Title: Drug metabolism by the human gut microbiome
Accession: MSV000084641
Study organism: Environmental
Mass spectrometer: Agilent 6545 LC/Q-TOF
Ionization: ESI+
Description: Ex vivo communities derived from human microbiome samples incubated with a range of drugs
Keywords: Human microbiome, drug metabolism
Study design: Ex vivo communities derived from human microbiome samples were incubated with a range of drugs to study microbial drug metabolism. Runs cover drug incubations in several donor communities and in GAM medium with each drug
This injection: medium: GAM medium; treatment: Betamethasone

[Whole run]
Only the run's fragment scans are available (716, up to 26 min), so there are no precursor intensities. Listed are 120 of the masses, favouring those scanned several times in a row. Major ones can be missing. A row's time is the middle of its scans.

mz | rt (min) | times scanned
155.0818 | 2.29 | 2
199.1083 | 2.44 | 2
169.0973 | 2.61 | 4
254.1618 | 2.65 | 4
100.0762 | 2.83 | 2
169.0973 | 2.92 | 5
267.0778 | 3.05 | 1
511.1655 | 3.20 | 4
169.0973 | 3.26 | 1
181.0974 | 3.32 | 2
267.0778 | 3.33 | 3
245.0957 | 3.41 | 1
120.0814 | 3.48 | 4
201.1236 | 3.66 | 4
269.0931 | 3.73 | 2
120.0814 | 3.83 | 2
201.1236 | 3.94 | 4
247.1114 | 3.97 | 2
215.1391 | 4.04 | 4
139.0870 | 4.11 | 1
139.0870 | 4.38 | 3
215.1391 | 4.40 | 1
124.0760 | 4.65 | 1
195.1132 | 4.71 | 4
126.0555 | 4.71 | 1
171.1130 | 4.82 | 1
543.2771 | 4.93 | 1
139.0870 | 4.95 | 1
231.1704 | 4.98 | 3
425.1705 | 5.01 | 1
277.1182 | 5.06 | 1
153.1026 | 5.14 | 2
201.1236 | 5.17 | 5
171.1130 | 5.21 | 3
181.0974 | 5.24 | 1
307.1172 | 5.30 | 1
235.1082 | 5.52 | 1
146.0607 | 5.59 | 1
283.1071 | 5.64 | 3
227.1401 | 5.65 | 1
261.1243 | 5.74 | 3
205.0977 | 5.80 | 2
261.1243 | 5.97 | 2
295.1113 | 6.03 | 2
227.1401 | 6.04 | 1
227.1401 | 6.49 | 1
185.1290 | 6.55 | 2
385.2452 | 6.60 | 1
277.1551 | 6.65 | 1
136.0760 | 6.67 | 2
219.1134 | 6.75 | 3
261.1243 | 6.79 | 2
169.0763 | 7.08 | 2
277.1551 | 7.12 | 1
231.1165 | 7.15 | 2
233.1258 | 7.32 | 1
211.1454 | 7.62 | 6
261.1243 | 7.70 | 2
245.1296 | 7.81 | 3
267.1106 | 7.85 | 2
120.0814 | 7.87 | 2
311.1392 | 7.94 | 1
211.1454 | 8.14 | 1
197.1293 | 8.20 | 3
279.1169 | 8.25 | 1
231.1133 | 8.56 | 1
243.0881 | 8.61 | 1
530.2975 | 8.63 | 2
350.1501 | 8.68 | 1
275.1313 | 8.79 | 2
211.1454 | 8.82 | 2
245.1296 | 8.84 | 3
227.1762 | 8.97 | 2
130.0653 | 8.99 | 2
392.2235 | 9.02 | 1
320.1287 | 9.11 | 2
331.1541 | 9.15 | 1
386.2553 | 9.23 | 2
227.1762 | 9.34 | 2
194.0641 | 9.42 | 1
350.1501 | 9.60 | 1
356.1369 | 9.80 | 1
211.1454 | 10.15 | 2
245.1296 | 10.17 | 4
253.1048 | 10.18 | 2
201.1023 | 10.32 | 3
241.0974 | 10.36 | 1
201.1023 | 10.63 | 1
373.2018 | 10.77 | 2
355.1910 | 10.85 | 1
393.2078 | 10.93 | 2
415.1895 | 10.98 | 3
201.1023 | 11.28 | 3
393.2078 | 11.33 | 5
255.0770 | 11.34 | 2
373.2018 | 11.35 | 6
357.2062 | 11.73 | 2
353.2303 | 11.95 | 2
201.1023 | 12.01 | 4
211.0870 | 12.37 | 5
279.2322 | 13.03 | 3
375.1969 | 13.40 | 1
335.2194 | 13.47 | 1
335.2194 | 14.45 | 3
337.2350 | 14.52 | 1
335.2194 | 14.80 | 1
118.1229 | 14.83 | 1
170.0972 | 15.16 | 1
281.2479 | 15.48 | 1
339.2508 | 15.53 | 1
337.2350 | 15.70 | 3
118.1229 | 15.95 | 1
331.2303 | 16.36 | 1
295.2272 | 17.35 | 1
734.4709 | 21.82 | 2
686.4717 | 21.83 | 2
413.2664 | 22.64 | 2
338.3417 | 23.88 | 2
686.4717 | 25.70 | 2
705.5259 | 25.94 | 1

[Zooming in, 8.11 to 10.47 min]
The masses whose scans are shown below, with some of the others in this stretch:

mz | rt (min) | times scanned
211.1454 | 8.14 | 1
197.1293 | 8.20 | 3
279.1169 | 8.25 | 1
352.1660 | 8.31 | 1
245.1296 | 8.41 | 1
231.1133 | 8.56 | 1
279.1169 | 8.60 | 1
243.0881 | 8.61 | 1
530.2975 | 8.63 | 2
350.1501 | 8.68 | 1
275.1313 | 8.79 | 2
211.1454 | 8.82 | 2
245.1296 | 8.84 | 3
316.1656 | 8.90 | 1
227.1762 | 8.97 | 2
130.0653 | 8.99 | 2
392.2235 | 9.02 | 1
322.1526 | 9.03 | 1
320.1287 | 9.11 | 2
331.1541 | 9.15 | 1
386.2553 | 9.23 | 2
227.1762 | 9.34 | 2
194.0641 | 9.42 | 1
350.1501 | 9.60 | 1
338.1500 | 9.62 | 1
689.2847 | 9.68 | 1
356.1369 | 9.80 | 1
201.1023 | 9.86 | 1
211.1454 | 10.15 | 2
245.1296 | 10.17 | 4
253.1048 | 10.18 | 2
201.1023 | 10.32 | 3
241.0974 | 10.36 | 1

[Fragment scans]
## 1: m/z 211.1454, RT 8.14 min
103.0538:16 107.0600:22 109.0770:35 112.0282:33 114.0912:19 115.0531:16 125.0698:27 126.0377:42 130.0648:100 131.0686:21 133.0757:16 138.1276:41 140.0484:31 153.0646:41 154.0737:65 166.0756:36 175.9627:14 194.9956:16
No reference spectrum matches. Formula: undetermined. Fragments with one fitting formula: 138.1276 C9H16N+, 114.0912 C6H12NO+, 107.0600 C6H7N2+, 103.0538 C8H7+.

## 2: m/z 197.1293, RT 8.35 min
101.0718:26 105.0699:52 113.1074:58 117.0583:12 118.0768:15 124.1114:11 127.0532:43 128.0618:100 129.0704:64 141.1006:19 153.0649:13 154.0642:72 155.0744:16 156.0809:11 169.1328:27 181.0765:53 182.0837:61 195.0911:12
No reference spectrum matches. Formula: undetermined. Fragments with one fitting formula: 113.1074 C6H13N2+, 105.0699 C8H9+.

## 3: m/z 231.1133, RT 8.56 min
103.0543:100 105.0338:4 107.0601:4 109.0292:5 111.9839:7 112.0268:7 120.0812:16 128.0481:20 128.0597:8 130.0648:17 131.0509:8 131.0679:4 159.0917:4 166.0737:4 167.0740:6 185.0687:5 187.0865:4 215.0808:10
Ion C13H15N2O2+, likely [M+H]+ of C13H14N2O2; structure open. Estimated probability 0.90.
Peak formulas, by exact mass: m/z 215.0808 C12H11N2O2+; m/z 159.0917 C10H11N2+; m/z 130.0648 C9H8N+; m/z 120.0812 C8H10N+; m/z 109.0292 C6H5O2+; m/z 103.0543 C8H7+

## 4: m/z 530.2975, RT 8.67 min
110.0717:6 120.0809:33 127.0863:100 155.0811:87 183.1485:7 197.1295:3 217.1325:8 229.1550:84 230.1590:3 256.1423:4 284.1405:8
Composition C27H40N5O6+; not identified further. Estimated probability 1.00. Likely class: Polypeptides.
Peak formulas, by exact mass: m/z 229.1550 C11H21N2O3+; m/z 183.1485 C10H19N2O+; m/z 155.0811 C7H11N2O2+; m/z 127.0863 C6H11N2O+; m/z 120.0809 C8H10N+; m/z 110.0717 C5H8N3+

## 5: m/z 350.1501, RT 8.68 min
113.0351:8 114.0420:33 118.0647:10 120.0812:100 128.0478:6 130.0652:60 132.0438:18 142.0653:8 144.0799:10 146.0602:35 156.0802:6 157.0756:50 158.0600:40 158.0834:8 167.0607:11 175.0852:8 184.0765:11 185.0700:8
[M+H]+ of C20H19N3O3; a weak lead is O=C1NC(Cc2ccccc2)C(=O)N2C1CC1(O)c3ccccc3NC21 or something close to it. Estimated probability 0.51. Likely class: Indoles and derivatives.
Peak formulas, by exact mass: m/z 185.0700 C11H9N2O+; m/z 184.0765 C12H10NO+; m/z 167.0607 C11H7N2+; m/z 158.0600 C10H8NO+; m/z 157.0756 C10H9N2+; m/z 156.0802 C11H10N+; m/z 146.0602 C9H8NO+; m/z 144.0799 C10H10N+; m/z 142.0653 C10H8N+; m/z 132.0438 C8H6NO+; m/z 130.0652 C9H8N+; m/z 120.0812 C8H10N+; m/z 118.0647 C8H8N+; m/z 113.0351 C4H5N2O2+
Ranked candidates for C20H19N3O3 [M+H]+: O=C1NC(Cc2ccccc2)C(=O)N2C1CC1(O)c3ccccc3NC21 (0.41); none of these (0.59)

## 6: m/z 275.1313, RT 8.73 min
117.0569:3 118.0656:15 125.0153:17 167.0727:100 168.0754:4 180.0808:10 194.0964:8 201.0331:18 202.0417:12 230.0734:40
[M+H]+ of C16H19ClN2, probably chlorpheniramine, CN(C)CCC(c1ccc(Cl)cc1)c1ccccn1. Estimated probability 0.88.
Peak formulas, by exact mass: m/z 230.0734 C14H13ClN+; m/z 202.0417 C12H9ClN+; m/z 201.0331 C12H8ClN+•; m/z 167.0727 C12H9N+•; m/z 125.0153 C7H6Cl+ chlorobenzyl; m/z 118.0656 C8H8N+
Ranked candidates for C16H19ClN2 [M+H]+: chlorpheniramine, CN(C)CCC(c1ccc(Cl)cc1)c1ccccn1 (0.88); none of these (0.12)

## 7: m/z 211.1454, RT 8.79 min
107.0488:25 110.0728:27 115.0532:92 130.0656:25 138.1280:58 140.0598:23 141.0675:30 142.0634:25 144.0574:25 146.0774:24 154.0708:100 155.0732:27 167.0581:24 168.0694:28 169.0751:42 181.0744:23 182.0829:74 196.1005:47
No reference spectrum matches. Formula: undetermined. Fragments with one fitting formula: 138.1280 C9H16N+, 107.0488 C7H7O+.

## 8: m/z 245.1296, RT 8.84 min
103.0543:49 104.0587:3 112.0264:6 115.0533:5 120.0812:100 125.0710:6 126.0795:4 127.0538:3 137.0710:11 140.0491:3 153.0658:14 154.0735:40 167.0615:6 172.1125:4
Composition C14H17N2O2+; not identified further. Estimated probability 1.00. Likely class: Carboxylic acids and derivatives.
Peak formulas, by exact mass: m/z 154.0735 C7H10N2O2+•; m/z 153.0658 C7H9N2O2+; m/z 137.0710 C7H9N2O+; m/z 125.0710 C6H9N2O+; m/z 120.0812 C8H10N+; m/z 103.0543 C8H7+

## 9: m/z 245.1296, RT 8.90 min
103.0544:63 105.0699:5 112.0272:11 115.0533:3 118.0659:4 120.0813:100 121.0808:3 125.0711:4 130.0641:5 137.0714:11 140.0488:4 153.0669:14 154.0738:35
Composition C14H17N2O2+; not identified further. Estimated probability 1.00.
Peak formulas, by exact mass: m/z 154.0738 C7H10N2O2+•; m/z 153.0669 C7H9N2O2+; m/z 137.0714 C7H9N2O+; m/z 125.0711 C6H9N2O+; m/z 120.0813 C8H10N+; m/z 112.0272 C4H4N2O2+•; m/z 105.0699 C8H9+; m/z 103.0544 C8H7+

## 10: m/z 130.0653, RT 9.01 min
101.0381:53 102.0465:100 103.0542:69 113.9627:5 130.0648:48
Composition C9H8N+; not identified further. Estimated probability 1.00.
Peak formulas, by exact mass: m/z 130.0648 C9H8N+ precursor; m/z 103.0542 C8H7+; m/z 102.0465 C8H6+•; m/z 101.0381 C8H5+

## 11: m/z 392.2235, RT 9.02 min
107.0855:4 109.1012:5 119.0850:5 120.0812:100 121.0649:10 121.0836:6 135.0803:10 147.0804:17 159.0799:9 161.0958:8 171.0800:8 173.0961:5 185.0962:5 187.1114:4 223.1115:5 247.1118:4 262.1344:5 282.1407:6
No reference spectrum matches. Formula candidates: C25H30NO3+ 0.16. Fragments with one fitting formula: 135.0803 C9H11O+, 121.0649 C8H9O+, 120.0812 C8H10N+. Often a marker: 120.0812 (phenylalanine immonium); isomers are possible.

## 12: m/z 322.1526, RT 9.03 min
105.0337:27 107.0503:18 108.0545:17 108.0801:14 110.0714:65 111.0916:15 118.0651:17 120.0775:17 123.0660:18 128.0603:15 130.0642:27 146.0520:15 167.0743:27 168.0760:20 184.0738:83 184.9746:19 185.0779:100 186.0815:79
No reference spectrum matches. Formula: undetermined. Fragments with one fitting formula: 118.0651 C8H8N+, 111.0916 C6H11N2+, 110.0714 C5H8N3+. Often a marker: 110.0714 (histidine immonium); isomers are possible.

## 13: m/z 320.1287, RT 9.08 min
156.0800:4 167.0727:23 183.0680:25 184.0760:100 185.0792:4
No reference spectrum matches. Formula candidates: C20H18NO3+ 0.85; C17H19FNO4+ 0.15.

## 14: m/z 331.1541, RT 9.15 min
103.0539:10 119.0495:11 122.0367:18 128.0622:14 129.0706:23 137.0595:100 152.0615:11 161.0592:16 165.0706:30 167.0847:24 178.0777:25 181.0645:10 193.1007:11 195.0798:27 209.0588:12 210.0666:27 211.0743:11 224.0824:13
Ion C19H23O5+, likely [M+H]+ of C19H22O5; structure open. Estimated probability 0.76.
Peak formulas, by exact mass: m/z 224.0824 C15H12O2+•; m/z 195.0798 C14H11O+; m/z 193.1007 C15H13+; m/z 181.0645 C13H9O+; m/z 178.0777 C14H10+•; m/z 167.0847 C13H11+; m/z 165.0706 C13H9+; m/z 161.0592 C10H9O2+; m/z 152.0615 C12H8+•; m/z 137.0595 C8H9O2+; m/z 129.0706 C10H9+; m/z 128.0622 C10H8+•; m/z 122.0367 C7H6O2+•; m/z 119.0495 C8H7O+; m/z 103.0539 C8H7+

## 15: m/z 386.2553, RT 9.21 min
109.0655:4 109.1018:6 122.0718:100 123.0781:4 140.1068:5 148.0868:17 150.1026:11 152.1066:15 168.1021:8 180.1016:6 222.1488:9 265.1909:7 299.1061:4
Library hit: buspirone; C21H31N5O2; [M+H]+; O=C1CC2(CCCC2)CC(=O)N1CCCCN1CCN(c2ncccn2)CC1.
Peak formulas, by exact mass: m/z 265.1909 C15H25N2O2+; m/z 222.1488 C13H20NO2+; m/z 180.1016 C10H14NO2+; m/z 168.1021 C9H14NO2+; m/z 152.1066 C9H14NO+; m/z 150.1026 C8H12N3+; m/z 148.0868 C8H10N3+; m/z 140.1068 C8H14NO+; m/z 122.0718 C6H8N3+; m/z 109.1018 C8H13+; m/z 109.0655 C7H9O+

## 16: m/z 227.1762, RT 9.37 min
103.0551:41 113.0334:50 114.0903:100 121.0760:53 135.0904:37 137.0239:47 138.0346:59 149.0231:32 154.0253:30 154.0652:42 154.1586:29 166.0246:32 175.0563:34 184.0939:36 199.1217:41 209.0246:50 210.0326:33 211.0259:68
Possibly a dimer of the ion at 114.0903. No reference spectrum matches. Formula: undetermined. Fragments with one fitting formula: 154.1586 C10H20N+.

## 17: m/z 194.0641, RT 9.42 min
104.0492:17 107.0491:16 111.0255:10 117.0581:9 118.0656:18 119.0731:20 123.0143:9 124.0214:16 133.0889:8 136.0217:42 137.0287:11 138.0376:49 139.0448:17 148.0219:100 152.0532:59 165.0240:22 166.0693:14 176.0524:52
Ion formula probably C10H12NOS+. Estimated probability 0.78.
Peak formulas, by exact mass: m/z 176.0524 C10H10NS+; m/z 166.0693 C9H12NS+; m/z 165.0240 C8H7NOS+•; m/z 152.0532 C8H10NS+; m/z 148.0219 C8H6NS+; m/z 139.0448 C7H9NS+•; m/z 138.0376 C7H8NS+; m/z 137.0287 C7H7NS+•; m/z 136.0217 C7H6NS+; m/z 124.0214 C6H6NS+; m/z 119.0731 C8H9N+•; m/z 118.0656 C8H8N+; m/z 111.0255 C6H7S+; m/z 107.0491 C7H7O+; m/z 104.0492 C7H6N+
Ranked candidates for C10H11NOS [M+H]+: 4-ethyl-1,4-benzothiazin-3-one, CCN1C(=O)CSc2ccccc21 (0.15); none of these (0.85)

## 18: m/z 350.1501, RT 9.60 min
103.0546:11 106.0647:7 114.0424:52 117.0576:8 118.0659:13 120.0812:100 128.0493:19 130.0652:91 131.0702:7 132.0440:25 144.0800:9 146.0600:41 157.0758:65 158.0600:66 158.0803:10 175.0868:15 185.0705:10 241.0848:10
[M+H]+ of C20H19N3O3; a weak lead is O=C1NC(Cc2ccccc2)C(=O)N2C1CC1(O)c3ccccc3NC21 or something close to it. Estimated probability 0.51. Likely class: Indoles and derivatives.
Peak formulas, by exact mass: m/z 241.0848 C13H11N3O2+•; m/z 185.0705 C11H9N2O+; m/z 175.0868 C10H11N2O+; m/z 158.0600 C10H8NO+; m/z 157.0758 C10H9N2+; m/z 146.0600 C9H8NO+; m/z 144.0800 C10H10N+; m/z 132.0440 C8H6NO+; m/z 130.0652 C9H8N+; m/z 128.0493 C9H6N+; m/z 120.0812 C8H10N+; m/z 118.0659 C8H8N+; m/z 106.0647 C7H8N+; m/z 103.0546 C8H7+
Ranked candidates for C20H19N3O3 [M+H]+: O=C1NC(Cc2ccccc2)C(=O)N2C1CC1(O)c3ccccc3NC21 (0.42); none of these (0.58)

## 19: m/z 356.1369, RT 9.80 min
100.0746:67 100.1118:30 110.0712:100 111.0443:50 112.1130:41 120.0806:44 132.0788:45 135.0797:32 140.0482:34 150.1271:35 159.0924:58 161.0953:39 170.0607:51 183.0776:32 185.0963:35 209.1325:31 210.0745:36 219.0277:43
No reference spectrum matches. Formula: undetermined. Fragments with one fitting formula: 120.0806 C8H10N+, 111.0443 C6H7O2+, 110.0712 C5H8N3+, 100.1118 C6H14N+. Often a marker: 120.0806 (phenylalanine immonium), 110.0712 (histidine immonium); isomers are possible.

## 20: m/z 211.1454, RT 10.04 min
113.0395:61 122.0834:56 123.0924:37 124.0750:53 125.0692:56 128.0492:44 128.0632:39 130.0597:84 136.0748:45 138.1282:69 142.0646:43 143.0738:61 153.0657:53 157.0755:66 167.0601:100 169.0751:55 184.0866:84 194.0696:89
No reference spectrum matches. Formula: undetermined. Fragments with one fitting formula: 153.0657 C7H9N2O2+, 138.1282 C9H16N+.

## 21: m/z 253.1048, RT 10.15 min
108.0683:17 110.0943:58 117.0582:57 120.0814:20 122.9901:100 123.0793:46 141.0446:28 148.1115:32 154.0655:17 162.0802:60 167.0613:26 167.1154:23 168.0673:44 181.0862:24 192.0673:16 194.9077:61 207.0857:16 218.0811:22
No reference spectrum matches. Formula: undetermined. Fragments with one fitting formula: 154.0655 C11H8N+, 141.0446 C9H5N2+, 120.0814 C8H10N+. Often a marker: 120.0814 (phenylalanine immonium); isomers are possible.

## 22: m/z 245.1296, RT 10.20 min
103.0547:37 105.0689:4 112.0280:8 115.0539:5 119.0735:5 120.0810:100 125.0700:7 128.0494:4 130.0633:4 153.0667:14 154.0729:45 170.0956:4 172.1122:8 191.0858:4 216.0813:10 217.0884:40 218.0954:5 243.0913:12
[M+H]+ of C14H16N2O2; probably cyclo(L-Phe-D-Pro), O=C1NC(Cc2ccccc2)C(=O)N2CCCC12 or a near isomer. Estimated probability 0.83. Likely class: Carboxylic acids and derivatives.
Peak formulas, by exact mass: m/z 172.1122 C12H14N+; m/z 170.0956 C12H12N+; m/z 154.0729 C7H10N2O2+•; m/z 153.0667 C7H9N2O2+; m/z 120.0810 C8H10N+; m/z 115.0539 C9H7+; m/z 105.0689 C8H9+; m/z 103.0547 C8H7+

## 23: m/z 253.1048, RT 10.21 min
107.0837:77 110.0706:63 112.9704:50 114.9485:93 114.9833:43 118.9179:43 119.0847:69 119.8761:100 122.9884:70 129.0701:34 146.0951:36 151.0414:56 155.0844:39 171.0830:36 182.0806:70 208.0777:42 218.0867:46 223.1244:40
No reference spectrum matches. Formula: undetermined. Fragments with one fitting formula: 129.0701 C10H9+.

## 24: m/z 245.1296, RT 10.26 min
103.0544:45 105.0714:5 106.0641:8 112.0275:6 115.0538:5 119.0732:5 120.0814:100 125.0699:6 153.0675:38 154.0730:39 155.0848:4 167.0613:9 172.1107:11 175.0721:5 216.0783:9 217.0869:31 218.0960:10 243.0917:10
[M+H]+ of C14H16N2O2; probably cyclo(L-Phe-D-Pro), O=C1NC(Cc2ccccc2)C(=O)N2CCCC12 or a near isomer. A better scan would help confirm this. Estimated probability 0.78.
Peak formulas, by exact mass: m/z 167.0613 C11H7N2+; m/z 154.0730 C7H10N2O2+•; m/z 120.0814 C8H10N+; m/z 115.0538 C9H7+; m/z 103.0544 C8H7+

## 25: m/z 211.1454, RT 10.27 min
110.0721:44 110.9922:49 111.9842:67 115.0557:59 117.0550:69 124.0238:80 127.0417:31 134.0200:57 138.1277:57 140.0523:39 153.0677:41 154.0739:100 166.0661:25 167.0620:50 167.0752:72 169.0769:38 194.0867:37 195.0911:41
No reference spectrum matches. Formula: undetermined. Fragments with one fitting formula: 138.1277 C9H16N+.

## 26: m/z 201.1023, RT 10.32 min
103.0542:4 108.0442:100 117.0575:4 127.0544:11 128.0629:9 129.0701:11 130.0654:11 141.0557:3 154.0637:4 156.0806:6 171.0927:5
C12H12N2O, [M+H]+: 4,4`-Oxydianiline or an isomer (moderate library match). Nc1ccc(Oc2ccc(N)cc2)cc1. (Benzenoids / Benzene and substituted derivatives).
Peak formulas, by exact mass: m/z 156.0806 C11H10N+; m/z 130.0654 C9H8N+; m/z 129.0701 C10H9+; m/z 108.0442 C6H6NO+

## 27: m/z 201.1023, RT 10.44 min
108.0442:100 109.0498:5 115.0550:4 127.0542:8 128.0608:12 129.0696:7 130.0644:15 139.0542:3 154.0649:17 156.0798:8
4,4`-Oxydianiline, Nc1ccc(Oc2ccc(N)cc2)cc1; C12H12N2O, [M+H]+. No standard was run. Estimated probability 0.96. Likely class: Benzene and substituted derivatives.
Peak formulas, by exact mass: m/z 154.0649 C11H8N+; m/z 130.0644 C9H8N+; m/z 129.0696 C10H9+; m/z 127.0542 C10H7+; m/z 108.0442 C6H6NO+
Ranked candidates for C12H12N2O [M+H]+: 4,4`-Oxydianiline, Nc1ccc(Oc2ccc(N)cc2)cc1 (0.96); none of these (0.04)

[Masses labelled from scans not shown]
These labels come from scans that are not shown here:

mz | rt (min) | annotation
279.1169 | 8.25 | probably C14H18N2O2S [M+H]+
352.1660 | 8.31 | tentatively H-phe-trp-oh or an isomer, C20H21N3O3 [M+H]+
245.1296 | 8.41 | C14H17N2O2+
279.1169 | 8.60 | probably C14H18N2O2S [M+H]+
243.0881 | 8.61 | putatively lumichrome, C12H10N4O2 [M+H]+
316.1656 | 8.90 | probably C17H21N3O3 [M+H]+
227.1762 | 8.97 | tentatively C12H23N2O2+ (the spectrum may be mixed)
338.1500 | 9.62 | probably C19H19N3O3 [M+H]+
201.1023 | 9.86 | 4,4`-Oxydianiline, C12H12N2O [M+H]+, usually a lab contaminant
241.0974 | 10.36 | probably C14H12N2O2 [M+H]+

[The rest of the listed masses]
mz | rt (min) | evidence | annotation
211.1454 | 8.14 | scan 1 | unknown
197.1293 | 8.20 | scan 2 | unknown
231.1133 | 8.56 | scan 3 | probably C13H14N2O2 [M+H]+
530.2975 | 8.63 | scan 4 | C27H40N5O6+
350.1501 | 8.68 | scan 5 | tentatively O=C1NC(Cc2ccccc2)C(=O)N2C1CC1(O)c3ccccc3NC21 or an isomer, C20H19N3O3 [M+H]+
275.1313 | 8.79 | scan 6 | likely chlorpheniramine, C16H19ClN2 [M+H]+
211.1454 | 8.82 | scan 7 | unknown
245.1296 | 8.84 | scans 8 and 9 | C14H17N2O2+
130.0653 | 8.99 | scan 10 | C9H8N+
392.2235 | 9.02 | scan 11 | unknown
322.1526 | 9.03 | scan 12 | unknown
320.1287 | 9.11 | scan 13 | unknown
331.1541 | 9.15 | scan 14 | probably C19H22O5 [M+H]+
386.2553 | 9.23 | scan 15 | putatively buspirone, C21H31N5O2 [M+H]+
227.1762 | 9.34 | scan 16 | unknown
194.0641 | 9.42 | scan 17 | tentatively C10H12NOS+
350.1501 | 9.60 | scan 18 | tentatively O=C1NC(Cc2ccccc2)C(=O)N2C1CC1(O)c3ccccc3NC21 or an isomer, C20H19N3O3 [M+H]+
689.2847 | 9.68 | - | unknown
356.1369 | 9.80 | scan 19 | unknown
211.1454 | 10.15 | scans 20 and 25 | unknown
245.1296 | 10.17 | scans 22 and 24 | likely cyclo(L-Phe-D-Pro) or an isomer, C14H16N2O2 [M+H]+
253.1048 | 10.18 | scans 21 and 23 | unknown
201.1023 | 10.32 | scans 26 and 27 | 4,4`-Oxydianiline, C12H12N2O [M+H]+, usually a lab contaminant